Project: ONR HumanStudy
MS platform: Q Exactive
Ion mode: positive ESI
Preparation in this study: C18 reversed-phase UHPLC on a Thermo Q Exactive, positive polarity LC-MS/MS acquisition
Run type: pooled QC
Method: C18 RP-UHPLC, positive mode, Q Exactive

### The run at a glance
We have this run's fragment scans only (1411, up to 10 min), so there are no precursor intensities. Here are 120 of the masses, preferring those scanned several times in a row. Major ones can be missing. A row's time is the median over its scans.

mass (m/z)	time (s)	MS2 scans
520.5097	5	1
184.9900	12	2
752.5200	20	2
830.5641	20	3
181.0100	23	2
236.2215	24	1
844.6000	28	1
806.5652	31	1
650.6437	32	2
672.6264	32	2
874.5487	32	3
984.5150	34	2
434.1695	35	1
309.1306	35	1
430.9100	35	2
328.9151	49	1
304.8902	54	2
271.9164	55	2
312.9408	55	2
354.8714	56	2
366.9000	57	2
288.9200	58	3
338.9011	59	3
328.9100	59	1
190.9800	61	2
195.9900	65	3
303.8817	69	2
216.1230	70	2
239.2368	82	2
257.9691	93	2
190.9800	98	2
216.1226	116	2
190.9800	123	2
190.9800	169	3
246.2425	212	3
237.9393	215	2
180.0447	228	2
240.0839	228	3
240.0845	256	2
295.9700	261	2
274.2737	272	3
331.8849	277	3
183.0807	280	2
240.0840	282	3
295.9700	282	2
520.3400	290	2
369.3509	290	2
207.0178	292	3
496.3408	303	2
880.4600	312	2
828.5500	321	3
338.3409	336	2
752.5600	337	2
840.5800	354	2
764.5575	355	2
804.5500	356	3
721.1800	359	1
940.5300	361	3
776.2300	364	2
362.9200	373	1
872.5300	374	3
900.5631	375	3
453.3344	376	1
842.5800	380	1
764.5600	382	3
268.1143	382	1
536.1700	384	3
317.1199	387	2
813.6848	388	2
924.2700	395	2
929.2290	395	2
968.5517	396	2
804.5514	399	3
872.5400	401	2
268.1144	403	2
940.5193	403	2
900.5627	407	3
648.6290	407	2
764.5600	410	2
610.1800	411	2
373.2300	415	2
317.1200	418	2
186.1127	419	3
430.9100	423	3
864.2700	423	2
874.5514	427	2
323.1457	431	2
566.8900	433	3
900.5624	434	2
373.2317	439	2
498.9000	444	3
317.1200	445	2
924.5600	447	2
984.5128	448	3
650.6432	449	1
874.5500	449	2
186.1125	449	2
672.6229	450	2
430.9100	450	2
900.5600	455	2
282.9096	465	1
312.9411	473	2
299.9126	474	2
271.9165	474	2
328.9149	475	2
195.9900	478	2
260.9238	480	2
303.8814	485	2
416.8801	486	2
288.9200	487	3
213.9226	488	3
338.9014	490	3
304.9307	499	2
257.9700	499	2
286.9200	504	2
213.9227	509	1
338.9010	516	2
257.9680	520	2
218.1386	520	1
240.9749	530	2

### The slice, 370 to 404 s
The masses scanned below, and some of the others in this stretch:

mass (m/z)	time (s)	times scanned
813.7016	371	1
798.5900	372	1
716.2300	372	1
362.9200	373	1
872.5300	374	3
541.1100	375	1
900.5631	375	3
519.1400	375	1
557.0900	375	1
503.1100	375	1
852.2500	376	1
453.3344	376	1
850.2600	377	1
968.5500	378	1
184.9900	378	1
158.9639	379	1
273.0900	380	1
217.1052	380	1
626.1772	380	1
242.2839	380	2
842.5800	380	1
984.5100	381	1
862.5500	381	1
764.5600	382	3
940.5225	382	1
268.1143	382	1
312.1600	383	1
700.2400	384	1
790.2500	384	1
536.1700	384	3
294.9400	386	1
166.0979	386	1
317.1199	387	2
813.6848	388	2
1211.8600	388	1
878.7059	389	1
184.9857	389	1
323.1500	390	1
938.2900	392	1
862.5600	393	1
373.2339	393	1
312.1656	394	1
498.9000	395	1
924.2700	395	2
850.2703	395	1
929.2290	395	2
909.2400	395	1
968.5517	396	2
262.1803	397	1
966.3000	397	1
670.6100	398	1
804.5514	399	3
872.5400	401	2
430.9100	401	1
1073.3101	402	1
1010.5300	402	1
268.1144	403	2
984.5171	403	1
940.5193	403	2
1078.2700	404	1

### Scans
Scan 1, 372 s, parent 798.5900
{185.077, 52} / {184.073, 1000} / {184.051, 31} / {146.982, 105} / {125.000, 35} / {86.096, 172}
Likely formula C45H84NO8P ([M+H]+, ion C45H85NO8P+). Likely class: Glycerophospholipids.
Annotated peaks: 184.073 C5H15NO4P+ | 86.096 C5H12N+

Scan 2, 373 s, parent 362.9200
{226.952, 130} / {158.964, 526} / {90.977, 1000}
Reads as inorganic or metal-containing ion.

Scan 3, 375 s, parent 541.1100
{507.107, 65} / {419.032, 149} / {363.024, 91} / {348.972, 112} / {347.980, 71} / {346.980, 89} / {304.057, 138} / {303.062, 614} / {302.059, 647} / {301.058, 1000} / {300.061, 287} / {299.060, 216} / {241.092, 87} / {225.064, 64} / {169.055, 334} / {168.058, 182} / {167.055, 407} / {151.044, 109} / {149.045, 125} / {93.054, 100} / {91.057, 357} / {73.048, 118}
Unknown.

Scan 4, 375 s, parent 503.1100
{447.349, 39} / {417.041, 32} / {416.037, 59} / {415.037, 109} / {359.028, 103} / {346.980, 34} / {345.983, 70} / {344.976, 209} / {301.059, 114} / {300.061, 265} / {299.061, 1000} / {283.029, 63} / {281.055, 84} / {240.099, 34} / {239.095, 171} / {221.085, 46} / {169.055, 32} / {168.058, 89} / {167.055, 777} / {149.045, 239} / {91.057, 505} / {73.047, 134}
Reads as siloxane background ion.

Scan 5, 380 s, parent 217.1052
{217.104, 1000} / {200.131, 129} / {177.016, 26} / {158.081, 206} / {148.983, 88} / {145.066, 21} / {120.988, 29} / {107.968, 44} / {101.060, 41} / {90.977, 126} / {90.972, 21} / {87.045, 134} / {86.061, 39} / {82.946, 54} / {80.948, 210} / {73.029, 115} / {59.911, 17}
No confident match or formula.

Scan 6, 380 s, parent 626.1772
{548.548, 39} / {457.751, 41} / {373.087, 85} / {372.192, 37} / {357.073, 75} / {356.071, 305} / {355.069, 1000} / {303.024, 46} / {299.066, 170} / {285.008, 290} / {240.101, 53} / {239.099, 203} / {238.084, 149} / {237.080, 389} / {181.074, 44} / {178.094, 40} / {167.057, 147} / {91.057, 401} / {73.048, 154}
Reads as siloxane background ion.

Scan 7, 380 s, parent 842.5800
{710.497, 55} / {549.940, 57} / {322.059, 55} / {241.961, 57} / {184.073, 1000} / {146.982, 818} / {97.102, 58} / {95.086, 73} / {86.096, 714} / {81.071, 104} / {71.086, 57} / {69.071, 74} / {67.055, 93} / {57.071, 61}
Tentatively the lipid PC 38:4;O2 (C46H84NO10P, [M+H]+).
Annotated peaks: 184.073 C5H15NO4P+ | 97.102 C7H13+ | 95.086 C7H11+ | 86.096 C5H12N+ | 81.071 C6H9+ | 71.086 C5H11+ | 69.071 C5H9+ | 67.055 C5H7+ | 57.071 C4H9+

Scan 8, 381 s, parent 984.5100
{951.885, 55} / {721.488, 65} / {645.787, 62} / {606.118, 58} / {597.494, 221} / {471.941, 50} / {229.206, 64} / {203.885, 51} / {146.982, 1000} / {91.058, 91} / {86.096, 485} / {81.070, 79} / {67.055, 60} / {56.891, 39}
No confident match or formula.

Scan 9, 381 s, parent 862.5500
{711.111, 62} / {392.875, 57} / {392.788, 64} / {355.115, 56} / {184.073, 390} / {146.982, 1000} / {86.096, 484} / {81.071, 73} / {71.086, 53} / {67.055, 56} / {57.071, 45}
No annotation.

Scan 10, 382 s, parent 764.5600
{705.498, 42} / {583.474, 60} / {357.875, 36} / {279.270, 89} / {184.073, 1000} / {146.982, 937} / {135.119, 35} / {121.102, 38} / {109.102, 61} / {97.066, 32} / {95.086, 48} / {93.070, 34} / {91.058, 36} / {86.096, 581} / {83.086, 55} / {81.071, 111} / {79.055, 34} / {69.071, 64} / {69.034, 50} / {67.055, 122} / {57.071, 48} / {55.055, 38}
Ion formula probably C42H80NNaO7P+. Likely class: Glycerophospholipids.
Annotated peaks: 279.270 C19H35O+ | 146.982 C2H5NaO4P+ | 109.102 C8H13+ | 95.086 C7H11+ | 86.096 C5H12N+ | 83.086 C6H11+ | 81.071 C6H9+ | 69.071 C5H9+ | 69.034 C4H5O+ | 67.055 C5H7+ | 57.071 C4H9+

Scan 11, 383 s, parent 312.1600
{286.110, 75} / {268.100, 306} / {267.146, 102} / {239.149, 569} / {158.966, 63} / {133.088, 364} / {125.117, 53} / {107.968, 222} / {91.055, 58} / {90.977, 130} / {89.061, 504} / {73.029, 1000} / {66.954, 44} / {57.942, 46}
Unknown.

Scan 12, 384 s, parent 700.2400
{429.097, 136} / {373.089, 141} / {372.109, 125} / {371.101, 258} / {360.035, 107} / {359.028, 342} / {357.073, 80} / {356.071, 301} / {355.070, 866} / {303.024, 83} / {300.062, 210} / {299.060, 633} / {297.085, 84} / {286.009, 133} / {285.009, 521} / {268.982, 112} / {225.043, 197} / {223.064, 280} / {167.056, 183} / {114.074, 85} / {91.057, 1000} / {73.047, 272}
Reads as siloxane background ion.

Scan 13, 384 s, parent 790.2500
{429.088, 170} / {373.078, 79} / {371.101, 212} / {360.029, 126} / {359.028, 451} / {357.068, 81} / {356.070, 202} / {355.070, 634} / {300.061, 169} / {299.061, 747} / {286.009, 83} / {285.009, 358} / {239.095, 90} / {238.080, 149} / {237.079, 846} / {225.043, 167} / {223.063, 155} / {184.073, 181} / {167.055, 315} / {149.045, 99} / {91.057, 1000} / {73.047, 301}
Reads as siloxane background ion.

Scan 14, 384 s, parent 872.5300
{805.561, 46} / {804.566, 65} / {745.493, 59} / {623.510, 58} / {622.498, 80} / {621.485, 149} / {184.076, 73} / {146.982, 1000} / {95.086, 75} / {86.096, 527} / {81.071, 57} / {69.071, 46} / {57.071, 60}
Unassigned.

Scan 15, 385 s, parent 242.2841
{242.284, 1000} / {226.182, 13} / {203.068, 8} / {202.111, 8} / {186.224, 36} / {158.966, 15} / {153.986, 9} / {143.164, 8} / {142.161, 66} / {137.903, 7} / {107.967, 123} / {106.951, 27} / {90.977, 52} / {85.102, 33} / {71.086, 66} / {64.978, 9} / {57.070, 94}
Composition C16H36N+; not identified further.

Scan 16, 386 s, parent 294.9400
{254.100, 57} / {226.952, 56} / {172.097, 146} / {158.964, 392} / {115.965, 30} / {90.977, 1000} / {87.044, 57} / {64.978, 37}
Reads as salt cluster ion.

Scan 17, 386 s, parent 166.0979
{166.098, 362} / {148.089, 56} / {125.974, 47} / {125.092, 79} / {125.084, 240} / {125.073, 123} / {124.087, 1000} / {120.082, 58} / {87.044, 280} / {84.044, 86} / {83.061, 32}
Likely formula C8H11N3O ([M+H]+, ion C8H12N3O+).
Chance of each structure for C8H11N3O [M+H]+: N-(2,5-dimethylpyrimidin-4-yl)acetamide, CC(=O)Nc1nc(C)ncc1C (in silico): 0.07 | N-(4,6-dimethylpyrimidin-2-yl)acetamide, CC(=O)Nc1nc(C)cc(C)n1: 0.05 | other: 0.88
Annotated peaks: 166.098 precursor | 148.089 C8H10N3+ loss of H2O | 125.073 C6H9N2O+ loss of C2H3N | 124.087 C6H10N3+ loss of C2H2O | 84.044 C4H6NO+ loss of C4H6N2

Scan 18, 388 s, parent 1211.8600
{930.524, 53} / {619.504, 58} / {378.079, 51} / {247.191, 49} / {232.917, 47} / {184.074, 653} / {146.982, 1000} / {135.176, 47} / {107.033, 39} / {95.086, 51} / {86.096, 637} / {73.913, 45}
Unassigned.

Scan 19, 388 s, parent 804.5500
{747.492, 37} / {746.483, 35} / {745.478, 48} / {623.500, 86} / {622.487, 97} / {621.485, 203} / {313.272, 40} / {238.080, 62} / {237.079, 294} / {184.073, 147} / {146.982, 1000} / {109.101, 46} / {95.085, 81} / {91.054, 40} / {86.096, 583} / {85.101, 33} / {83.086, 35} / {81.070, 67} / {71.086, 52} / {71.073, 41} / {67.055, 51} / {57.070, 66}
Likely formula C44H80NO8P ([M+Na]+, ion C44H80NNaO8P+). Likely class: Glycerophospholipids.
Annotated peaks: 745.478 C41H71NaO8P+ loss of C3H9N | 313.272 C19H37O3+ | 146.982 C2H5NaO4P+ | 109.101 C8H13+ | 95.085 C7H11+ | 86.096 C5H12N+ | 81.070 C6H9+ | 71.086 C5H11+ | 67.055 C5H7+ | 57.070 C4H9+

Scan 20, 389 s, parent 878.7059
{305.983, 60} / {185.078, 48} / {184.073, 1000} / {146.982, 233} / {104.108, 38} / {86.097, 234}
Lipid PC O-44:5 (C52H96NO7P, [M+H]+); chains and positions are not fixed.
Annotated peaks: 184.073 C5H15NO4P+ | 86.097 C5H12N+

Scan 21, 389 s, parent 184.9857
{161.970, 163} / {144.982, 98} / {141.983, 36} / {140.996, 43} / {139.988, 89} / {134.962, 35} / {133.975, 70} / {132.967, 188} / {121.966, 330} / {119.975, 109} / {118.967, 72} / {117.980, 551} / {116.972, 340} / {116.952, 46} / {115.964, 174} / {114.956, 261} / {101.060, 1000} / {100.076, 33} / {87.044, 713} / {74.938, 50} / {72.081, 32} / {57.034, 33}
Reads as inorganic or metal-containing ion.

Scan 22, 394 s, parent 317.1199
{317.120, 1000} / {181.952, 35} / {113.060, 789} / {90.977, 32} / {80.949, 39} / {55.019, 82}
Composition C12H22NaO8+; not identified further. Another ion of the same compound would help confirm this.
Annotated peaks: 317.120 precursor | 113.060 C6H9O2+ | 55.019 C3H3O+

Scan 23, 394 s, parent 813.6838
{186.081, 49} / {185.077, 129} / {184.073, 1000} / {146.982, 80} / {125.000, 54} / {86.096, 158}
Lipid SM 42:2;O2 (C47H93N2O6P, [M+H]+); chains and positions are not fixed.
Annotated peaks: 184.073 C5H15NO4P+ | 86.096 C5H12N+

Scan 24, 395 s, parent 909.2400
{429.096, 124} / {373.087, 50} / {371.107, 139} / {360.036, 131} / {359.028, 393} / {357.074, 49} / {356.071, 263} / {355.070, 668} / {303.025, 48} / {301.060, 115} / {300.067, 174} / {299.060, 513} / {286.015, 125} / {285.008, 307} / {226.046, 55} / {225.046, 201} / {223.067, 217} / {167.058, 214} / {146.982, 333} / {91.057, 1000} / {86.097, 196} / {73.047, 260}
Reads as siloxane background ion.

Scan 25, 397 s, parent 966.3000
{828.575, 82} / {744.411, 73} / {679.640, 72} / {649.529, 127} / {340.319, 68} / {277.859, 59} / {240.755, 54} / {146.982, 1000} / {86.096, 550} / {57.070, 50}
Unassigned.

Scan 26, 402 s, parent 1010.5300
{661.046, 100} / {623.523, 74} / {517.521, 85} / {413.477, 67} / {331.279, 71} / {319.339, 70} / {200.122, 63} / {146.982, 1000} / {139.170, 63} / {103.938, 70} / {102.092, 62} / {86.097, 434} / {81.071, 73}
Not annotated.

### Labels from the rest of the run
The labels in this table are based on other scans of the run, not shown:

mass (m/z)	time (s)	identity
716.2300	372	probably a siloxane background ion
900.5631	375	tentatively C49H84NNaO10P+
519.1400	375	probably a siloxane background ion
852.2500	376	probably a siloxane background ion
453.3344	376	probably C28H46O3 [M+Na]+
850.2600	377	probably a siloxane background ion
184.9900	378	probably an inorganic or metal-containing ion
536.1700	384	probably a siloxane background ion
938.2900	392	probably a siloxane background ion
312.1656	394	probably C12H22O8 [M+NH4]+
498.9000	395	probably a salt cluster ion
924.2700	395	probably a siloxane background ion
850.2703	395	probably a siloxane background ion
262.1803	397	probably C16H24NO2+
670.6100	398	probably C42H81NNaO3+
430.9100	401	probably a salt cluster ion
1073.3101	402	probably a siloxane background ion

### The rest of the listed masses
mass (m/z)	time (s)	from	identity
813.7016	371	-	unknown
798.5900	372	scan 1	probably C45H84NO8P [M+H]+
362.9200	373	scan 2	probably an inorganic or metal-containing ion
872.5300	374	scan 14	unknown
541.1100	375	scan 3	unknown
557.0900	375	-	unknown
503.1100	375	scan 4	probably a siloxane background ion
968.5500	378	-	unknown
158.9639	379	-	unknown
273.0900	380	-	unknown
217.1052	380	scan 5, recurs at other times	unknown (perhaps background, or a peak's tail)
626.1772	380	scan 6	probably a siloxane background ion
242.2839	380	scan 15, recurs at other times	probably C16H36N+ (perhaps background, or a peak's tail)
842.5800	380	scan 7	tentatively PC 38:4;O2, C46H84NO10P [M+H]+
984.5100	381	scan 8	unknown
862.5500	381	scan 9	unknown
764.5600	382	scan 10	tentatively C42H80NNaO7P+
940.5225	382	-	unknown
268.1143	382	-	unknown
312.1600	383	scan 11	unknown
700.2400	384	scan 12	probably a siloxane background ion
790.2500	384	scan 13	probably a siloxane background ion
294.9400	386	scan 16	probably a salt cluster ion
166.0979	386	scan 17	probably C8H11N3O [M+H]+
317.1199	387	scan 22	probably C12H22NaO8+
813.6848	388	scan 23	SM 42:2;O2, C47H93N2O6P [M+H]+
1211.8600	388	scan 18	unknown
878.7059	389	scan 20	PC O-44:5, C52H96NO7P [M+H]+
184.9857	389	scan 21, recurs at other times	probably an inorganic or metal-containing ion (perhaps background, or a peak's tail)
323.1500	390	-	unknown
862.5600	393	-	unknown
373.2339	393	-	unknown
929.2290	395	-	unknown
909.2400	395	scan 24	probably a siloxane background ion
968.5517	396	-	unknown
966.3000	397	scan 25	unknown
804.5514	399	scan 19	probably C44H80NO8P [M+Na]+
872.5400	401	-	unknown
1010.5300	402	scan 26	unknown
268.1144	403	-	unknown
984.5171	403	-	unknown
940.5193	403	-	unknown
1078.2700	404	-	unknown